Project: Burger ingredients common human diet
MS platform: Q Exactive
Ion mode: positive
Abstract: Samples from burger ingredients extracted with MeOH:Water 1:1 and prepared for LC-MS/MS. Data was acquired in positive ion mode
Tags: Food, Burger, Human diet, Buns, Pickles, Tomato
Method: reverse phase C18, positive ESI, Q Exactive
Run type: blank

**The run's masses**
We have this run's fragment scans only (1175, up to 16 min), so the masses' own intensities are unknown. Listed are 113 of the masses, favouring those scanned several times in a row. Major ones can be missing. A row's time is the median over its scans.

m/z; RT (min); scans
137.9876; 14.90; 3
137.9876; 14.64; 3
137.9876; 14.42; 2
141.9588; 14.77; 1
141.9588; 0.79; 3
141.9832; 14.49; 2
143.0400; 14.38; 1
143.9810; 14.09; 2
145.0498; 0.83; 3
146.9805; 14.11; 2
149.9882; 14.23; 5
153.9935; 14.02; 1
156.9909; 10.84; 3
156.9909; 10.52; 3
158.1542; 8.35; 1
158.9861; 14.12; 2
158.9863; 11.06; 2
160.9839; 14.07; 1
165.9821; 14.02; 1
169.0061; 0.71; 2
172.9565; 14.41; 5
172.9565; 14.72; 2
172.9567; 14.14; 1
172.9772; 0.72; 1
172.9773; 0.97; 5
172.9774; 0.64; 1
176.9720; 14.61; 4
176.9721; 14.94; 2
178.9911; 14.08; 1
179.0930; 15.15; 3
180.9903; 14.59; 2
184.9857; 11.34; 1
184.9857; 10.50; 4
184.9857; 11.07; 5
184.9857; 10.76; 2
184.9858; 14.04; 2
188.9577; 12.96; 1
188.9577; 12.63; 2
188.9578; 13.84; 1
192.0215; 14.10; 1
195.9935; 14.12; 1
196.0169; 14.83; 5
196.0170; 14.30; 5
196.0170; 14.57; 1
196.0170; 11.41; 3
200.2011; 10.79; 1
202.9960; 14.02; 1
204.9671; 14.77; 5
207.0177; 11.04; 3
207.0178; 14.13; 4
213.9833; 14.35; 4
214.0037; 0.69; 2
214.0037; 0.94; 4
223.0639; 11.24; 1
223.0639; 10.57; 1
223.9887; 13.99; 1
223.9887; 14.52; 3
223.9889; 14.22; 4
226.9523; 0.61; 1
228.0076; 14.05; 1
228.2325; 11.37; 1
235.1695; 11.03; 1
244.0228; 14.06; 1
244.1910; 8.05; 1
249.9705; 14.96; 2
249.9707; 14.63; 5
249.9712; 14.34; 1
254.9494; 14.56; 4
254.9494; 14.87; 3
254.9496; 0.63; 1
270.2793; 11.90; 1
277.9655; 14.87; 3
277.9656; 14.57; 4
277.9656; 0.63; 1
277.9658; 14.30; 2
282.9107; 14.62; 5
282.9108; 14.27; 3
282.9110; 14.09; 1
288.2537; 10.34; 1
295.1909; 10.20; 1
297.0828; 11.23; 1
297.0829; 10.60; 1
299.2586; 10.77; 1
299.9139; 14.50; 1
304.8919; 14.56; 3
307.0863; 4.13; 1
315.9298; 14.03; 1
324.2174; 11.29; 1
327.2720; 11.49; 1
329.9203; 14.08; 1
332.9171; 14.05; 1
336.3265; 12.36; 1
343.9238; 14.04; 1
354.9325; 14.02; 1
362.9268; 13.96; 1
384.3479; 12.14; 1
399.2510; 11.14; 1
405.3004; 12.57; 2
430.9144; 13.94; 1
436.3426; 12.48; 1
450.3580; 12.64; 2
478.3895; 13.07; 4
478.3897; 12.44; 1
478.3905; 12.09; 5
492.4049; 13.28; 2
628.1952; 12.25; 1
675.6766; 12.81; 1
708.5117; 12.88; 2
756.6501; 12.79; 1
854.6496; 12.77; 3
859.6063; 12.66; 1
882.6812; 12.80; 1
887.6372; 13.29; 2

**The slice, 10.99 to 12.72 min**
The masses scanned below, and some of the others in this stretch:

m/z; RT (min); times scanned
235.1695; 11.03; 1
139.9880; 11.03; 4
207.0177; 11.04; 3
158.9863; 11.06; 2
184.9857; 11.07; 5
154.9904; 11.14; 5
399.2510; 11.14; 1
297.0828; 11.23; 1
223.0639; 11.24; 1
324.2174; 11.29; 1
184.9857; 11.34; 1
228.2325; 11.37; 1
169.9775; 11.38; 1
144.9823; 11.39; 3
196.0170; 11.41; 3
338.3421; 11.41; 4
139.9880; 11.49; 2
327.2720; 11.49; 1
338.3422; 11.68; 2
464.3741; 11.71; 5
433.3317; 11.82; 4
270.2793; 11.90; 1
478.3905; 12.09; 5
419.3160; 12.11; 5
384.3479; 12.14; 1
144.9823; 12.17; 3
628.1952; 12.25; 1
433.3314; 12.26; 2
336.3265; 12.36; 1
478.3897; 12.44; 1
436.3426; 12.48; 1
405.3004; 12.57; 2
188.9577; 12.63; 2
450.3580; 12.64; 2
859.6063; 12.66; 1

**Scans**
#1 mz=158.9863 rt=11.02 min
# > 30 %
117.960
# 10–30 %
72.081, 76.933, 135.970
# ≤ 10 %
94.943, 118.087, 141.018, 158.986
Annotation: Reads as inorganic or metal-containing ion.

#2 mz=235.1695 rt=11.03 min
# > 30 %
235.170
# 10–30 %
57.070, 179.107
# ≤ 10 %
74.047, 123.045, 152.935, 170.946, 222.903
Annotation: [M+H]+ of C15H22O2, probably 3,5-Ditert-butyl-4-hydroxybenzaldehyde, CC(C)(C)c1cc(C=O)cc(C(C)(C)C)c1O.
Fragment ions: m/z 235.170 C15H23O2+ (precursor); m/z 179.107 C11H15O2+ (piece *c1cc(C=O)cc(C(C)(C)C)c1O); m/z 123.045 C7H7O2+; m/z 57.070 C4H9+ (piece *C(C)(C)C)
Chance of each structure for C15H22O2 [M+H]+: 3,5-Ditert-butyl-4-hydroxybenzaldehyde, CC(C)(C)c1cc(C=O)cc(C(C)(C)C)c1O, p=0.88; 3,5-Di-tert-butylsalicylaldehyde, CC(C)(C)c1cc(C=O)c(O)c(C(C)(C)C)c1, p=0.06; something else, p=0.06

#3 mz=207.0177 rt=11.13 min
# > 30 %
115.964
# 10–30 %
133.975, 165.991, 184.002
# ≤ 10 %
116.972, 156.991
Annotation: Reads as inorganic or metal-containing ion.

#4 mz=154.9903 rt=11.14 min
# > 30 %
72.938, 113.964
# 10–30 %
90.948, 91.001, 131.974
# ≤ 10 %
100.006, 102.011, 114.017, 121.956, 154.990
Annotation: Probably not a sample metabolite as such: iron adduct ion, FeC4H7N2O+.

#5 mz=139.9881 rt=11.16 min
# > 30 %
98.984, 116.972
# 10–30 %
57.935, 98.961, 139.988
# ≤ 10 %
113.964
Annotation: Reads as inorganic or metal-containing ion.

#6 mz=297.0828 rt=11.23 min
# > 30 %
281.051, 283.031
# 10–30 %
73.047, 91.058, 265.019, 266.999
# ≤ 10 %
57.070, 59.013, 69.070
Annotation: Probably not a sample metabolite as such: iron adduct ion, FeC10H25O4S+.

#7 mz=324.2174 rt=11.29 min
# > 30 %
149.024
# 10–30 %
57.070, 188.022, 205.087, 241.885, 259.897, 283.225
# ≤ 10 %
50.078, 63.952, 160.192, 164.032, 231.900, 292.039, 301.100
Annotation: Likely formula C18H26O4 ([M+NH4]+, ion C18H30NO4+). Class: Benzene and substituted derivatives. A better scan would help confirm this.
Fragment ions: m/z 149.024 C8H5O3+; m/z 57.070 C4H9+

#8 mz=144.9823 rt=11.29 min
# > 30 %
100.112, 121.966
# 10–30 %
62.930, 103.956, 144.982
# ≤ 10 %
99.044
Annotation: Reads as inorganic or metal-containing ion. A better scan would help confirm this.

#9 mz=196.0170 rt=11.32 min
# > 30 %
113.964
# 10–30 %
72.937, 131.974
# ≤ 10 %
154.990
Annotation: Reads as inorganic or metal-containing ion.

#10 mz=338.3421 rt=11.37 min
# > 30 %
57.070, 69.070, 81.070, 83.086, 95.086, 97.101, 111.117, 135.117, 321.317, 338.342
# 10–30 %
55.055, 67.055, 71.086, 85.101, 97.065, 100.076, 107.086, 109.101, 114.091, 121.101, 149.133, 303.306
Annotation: Likely formula C22H43NO ([M+H]+, ion C22H44NO+).
Fragment ions: m/z 338.342 C22H44NO+ (precursor); m/z 303.306 C22H39+; m/z 149.133 C11H17+; m/z 135.117 C10H15+; m/z 121.101 C9H13+; m/z 114.091 C6H12NO+; m/z 111.117 C8H15+; m/z 109.101 C8H13+; m/z 107.086 C8H11+; m/z 100.076 C5H10NO+; m/z 97.101 C7H13+; m/z 97.065 C6H9O+; m/z 95.086 C7H11+; m/z 85.101 C6H13+; m/z 83.086 C6H11+; m/z 81.070 C6H9+; m/z 71.086 C5H11+; m/z 69.070 C5H9+; m/z 67.055 C5H7+; m/z 57.070 C4H9+; m/z 55.055 C4H7+

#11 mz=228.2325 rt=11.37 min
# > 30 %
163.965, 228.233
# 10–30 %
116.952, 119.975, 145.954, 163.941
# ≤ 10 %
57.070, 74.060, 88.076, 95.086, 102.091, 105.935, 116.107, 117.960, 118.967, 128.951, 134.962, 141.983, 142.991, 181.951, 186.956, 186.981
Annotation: Ion formula C14H30NO+; adduct and structure open.

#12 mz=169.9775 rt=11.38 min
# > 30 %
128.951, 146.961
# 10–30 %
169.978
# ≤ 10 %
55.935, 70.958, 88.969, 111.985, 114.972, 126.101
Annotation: Reads as inorganic or metal-containing ion.

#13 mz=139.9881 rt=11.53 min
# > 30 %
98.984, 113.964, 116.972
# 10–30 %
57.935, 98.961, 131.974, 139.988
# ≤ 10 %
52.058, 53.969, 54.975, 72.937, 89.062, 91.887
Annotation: Reads as inorganic or metal-containing ion.

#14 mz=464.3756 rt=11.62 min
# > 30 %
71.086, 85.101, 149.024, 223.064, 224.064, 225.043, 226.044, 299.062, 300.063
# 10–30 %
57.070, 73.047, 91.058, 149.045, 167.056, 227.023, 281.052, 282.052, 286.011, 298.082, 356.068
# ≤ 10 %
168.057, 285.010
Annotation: No confident match or formula.

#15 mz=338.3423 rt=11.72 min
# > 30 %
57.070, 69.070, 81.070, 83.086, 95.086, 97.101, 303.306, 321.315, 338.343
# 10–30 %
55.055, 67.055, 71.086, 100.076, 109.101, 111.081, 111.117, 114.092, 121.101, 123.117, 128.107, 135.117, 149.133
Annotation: Likely formula C22H43NO ([M+H]+, ion C22H44NO+). Class: Fatty Acyls.
Fragment ions: m/z 338.343 C22H44NO+ (precursor); m/z 321.315 C22H41O+; m/z 303.306 C22H39+; m/z 149.133 C11H17+; m/z 135.117 C10H15+; m/z 128.107 C7H14NO+; m/z 123.117 C9H15+; m/z 121.101 C9H13+; m/z 114.092 C6H12NO+; m/z 111.117 C8H15+; m/z 111.081 C7H11O+; m/z 109.101 C8H13+; m/z 100.076 C5H10NO+; m/z 97.101 C7H13+; m/z 95.086 C7H11+; m/z 83.086 C6H11+; m/z 81.070 C6H9+; m/z 71.086 C5H11+; m/z 69.070 C5H9+; m/z 67.055 C5H7+; m/z 57.070 C4H9+; m/z 55.055 C4H7+

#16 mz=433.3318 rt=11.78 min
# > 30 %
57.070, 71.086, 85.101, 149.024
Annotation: Likely formula C27H44O4 ([M+H]+, ion C27H45O4+). Class: Benzene and substituted derivatives.
Fragment ions: m/z 149.024 C8H5O3+; m/z 85.101 C6H13+; m/z 71.086 C5H11+; m/z 57.070 C4H9+
Chance of each structure for C27H44O4 [M+H]+: CC(C)CCCCCCCOC(=O)c1ccccc1C(=O)OCCCCCCC(C)C, p=0.14; 2-O-decyl 1-O-nonyl benzene-1,2-dicarboxylate, CCCCCCCCCCOC(=O)c1ccccc1C(=O)OCCCCCCCCC, p=0.09; something else, p=0.77

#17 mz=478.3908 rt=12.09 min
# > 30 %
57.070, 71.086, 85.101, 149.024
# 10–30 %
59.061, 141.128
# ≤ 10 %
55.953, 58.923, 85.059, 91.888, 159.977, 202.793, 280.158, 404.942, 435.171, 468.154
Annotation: Likely formula C29H48O4 ([M+NH4]+, ion C29H52NO4+).
Fragment ions: m/z 149.024 C8H5O3+; m/z 141.128 C9H17O+; m/z 85.101 C6H13+; m/z 71.086 C5H11+; m/z 57.070 C4H9+
Chance of each structure for C29H48O4 [M+NH4]+: 1-O-decyl 2-O-undecyl benzene-1,2-dicarboxylate, CCCCCCCCCCCOC(=O)c1ccccc1C(=O)OCCCCCCCCCC, p=0.16; CC(C)CCCCCCCCOC(=O)c1ccccc1C(=O)OCCCCCCCC(C)C, p=0.04; something else, p=0.80

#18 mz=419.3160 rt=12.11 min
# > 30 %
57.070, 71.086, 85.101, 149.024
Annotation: Ranked ion formulas (unconfirmed): C26H43O4+, score 0.79. If right, neutral C26H42O4, [M+H]+. Assuming C26H43O4+: peaks explained: 149.024 C8H5O3+, 85.101 C6H13+, 71.086 C5H11+, 57.070 C4H9+. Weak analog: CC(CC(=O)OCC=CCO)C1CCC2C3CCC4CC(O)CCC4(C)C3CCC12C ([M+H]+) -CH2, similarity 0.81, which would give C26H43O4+.

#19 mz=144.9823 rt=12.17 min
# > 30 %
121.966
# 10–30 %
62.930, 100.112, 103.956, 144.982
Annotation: Reads as inorganic or metal-containing ion.

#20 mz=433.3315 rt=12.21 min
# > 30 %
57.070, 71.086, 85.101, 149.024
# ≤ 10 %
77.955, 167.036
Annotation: Likely formula C27H44O4 ([M+H]+, ion C27H45O4+). Class: Benzene and substituted derivatives.
Fragment ions: m/z 149.024 C8H5O3+; m/z 85.101 C6H13+; m/z 71.086 C5H11+; m/z 57.070 C4H9+
Chance of each structure for C27H44O4 [M+H]+: CC(C)CCCCCCCOC(=O)c1ccccc1C(=O)OCCCCCCC(C)C, p=0.14; 2-O-decyl 1-O-nonyl benzene-1,2-dicarboxylate, CCCCCCCCCCOC(=O)c1ccccc1C(=O)OCCCCCCCCC, p=0.09; something else, p=0.77

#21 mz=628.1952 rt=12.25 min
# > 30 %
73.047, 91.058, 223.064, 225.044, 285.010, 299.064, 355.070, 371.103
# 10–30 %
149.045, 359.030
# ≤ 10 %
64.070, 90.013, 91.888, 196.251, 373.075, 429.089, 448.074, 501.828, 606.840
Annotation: Reads as siloxane background ion.

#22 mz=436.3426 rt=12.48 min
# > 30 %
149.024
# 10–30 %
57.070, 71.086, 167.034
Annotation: Likely formula C26H42O4 ([M+NH4]+, ion C26H46NO4+). Class: Benzene and substituted derivatives.
Fragment ions: m/z 167.034 C8H7O4+; m/z 149.024 C8H5O3+; m/z 71.086 C5H11+; m/z 57.070 C4H9+
Chance of each structure for C26H42O4 [M+NH4]+: Dinonyl phthalate, CCCCCCCCCOC(=O)c1ccccc1C(=O)OCCCCCCCCC, p=0.11; Octyl decyl phthalate, CCCCCCCCCCOC(=O)c1ccccc1C(=O)OCCCCCCCC, p=0.05; 1-O-heptyl 2-O-undecyl benzene-1,2-dicarboxylate, CCCCCCCCCCCOC(=O)c1ccccc1C(=O)OCCCCCCC, p=0.04; bis(2-ethylheptyl) benzene-1,2-dicarboxylate, CCCCCC(CC)COC(=O)c1ccccc1C(=O)OCC(CC)CCCCC, p=0.03; something else, p=0.77

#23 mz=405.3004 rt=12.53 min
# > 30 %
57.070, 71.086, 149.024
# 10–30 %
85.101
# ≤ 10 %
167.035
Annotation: Likely formula C25H40O4 ([M+H]+, ion C25H41O4+). Class: Benzene and substituted derivatives.
Fragment ions: m/z 149.024 C8H5O3+; m/z 85.101 C6H13+; m/z 71.086 C5H11+; m/z 57.070 C4H9+
Chance of each structure for C25H40O4 [M+H]+: 1-O-heptyl 2-O-(8-methylnonyl) benzene-1,2-dicarboxylate, CCCCCCCOC(=O)c1ccccc1C(=O)OCCCCCCCC(C)C, p=0.20; CC(C)CCCCCCCOC(=O)c1ccccc1C(=O)OCCCCC(C)C (in silico), p=0.10; CC(C)CCCCCCOC(=O)c1ccccc1C(=O)OCCCCCC(C)C, p=0.05; CCCCCCCCCCOC(=O)c1ccccc1C(=O)OC(C(C)C)C(C)C, p=0.04; something else, p=0.61

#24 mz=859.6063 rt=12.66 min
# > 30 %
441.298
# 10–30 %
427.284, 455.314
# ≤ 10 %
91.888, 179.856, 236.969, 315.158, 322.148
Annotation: Ion formula probably C52H84NaO8+.
Fragment ions: m/z 455.314 C27H44NaO4+; m/z 441.298 C26H42NaO4+; m/z 427.284 C25H40NaO4+

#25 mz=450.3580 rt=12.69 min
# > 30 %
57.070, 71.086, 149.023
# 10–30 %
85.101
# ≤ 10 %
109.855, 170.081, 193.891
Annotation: Likely formula C27H44O4 ([M+NH4]+, ion C27H48NO4+). Class: Benzene and substituted derivatives.
Fragment ions: m/z 170.081 C8H12NO3+; m/z 149.023 C8H5O3+; m/z 85.101 C6H13+; m/z 71.086 C5H11+; m/z 57.070 C4H9+
Chance of each structure for C27H44O4 [M+NH4]+: CC(C)CCCCCCCOC(=O)c1ccccc1C(=O)OCCCCCCC(C)C, p=0.11; something else, p=0.89

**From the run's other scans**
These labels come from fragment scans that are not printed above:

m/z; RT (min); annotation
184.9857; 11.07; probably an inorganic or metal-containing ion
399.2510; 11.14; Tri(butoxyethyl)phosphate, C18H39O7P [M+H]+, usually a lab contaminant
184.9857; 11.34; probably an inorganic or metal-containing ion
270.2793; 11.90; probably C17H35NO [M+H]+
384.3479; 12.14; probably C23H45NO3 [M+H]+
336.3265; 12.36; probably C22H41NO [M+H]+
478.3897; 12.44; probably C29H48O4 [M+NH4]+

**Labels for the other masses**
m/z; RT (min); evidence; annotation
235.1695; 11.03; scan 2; likely 3,5-Ditert-butyl-4-hydroxybenzaldehyde, C15H22O2 [M+H]+, usually a lab contaminant
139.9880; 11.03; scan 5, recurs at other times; probably an inorganic or metal-containing ion (perhaps background, or a peak's tail)
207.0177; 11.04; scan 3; probably an inorganic or metal-containing ion
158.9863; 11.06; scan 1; probably an inorganic or metal-containing ion
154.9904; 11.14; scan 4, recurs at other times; probably an iron adduct ion (perhaps background, or a peak's tail)
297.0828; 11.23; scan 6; probably an iron adduct ion
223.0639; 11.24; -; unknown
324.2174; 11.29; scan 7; probably C18H26O4 [M+NH4]+
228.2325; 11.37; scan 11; probably C14H30NO+
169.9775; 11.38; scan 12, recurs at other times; probably an inorganic or metal-containing ion (perhaps background, or a peak's tail)
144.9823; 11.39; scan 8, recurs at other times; probably an inorganic or metal-containing ion (perhaps background, or a peak's tail)
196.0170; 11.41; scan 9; probably an inorganic or metal-containing ion
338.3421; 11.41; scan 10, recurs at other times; probably C22H43NO [M+H]+ (perhaps background, or a peak's tail)
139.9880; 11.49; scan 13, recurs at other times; probably an inorganic or metal-containing ion (perhaps background, or a peak's tail)
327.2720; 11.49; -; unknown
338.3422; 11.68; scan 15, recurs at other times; probably C22H43NO [M+H]+ (perhaps background, or a peak's tail)
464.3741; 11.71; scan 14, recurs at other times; unknown (perhaps background, or a peak's tail)
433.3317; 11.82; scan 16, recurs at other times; probably C27H44O4 [M+H]+ (perhaps background, or a peak's tail)
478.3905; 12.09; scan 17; probably C29H48O4 [M+NH4]+
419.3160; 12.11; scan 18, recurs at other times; unknown (perhaps background, or a peak's tail)
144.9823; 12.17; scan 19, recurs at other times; probably an inorganic or metal-containing ion (perhaps background, or a peak's tail)
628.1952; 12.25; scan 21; probably a siloxane background ion
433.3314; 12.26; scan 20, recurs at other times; probably C27H44O4 [M+H]+ (perhaps background, or a peak's tail)
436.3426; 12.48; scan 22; probably C26H42O4 [M+NH4]+
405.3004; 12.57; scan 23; probably C25H40O4 [M+H]+
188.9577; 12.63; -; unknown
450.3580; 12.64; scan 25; probably C27H44O4 [M+NH4]+
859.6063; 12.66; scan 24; tentatively C52H84NaO8+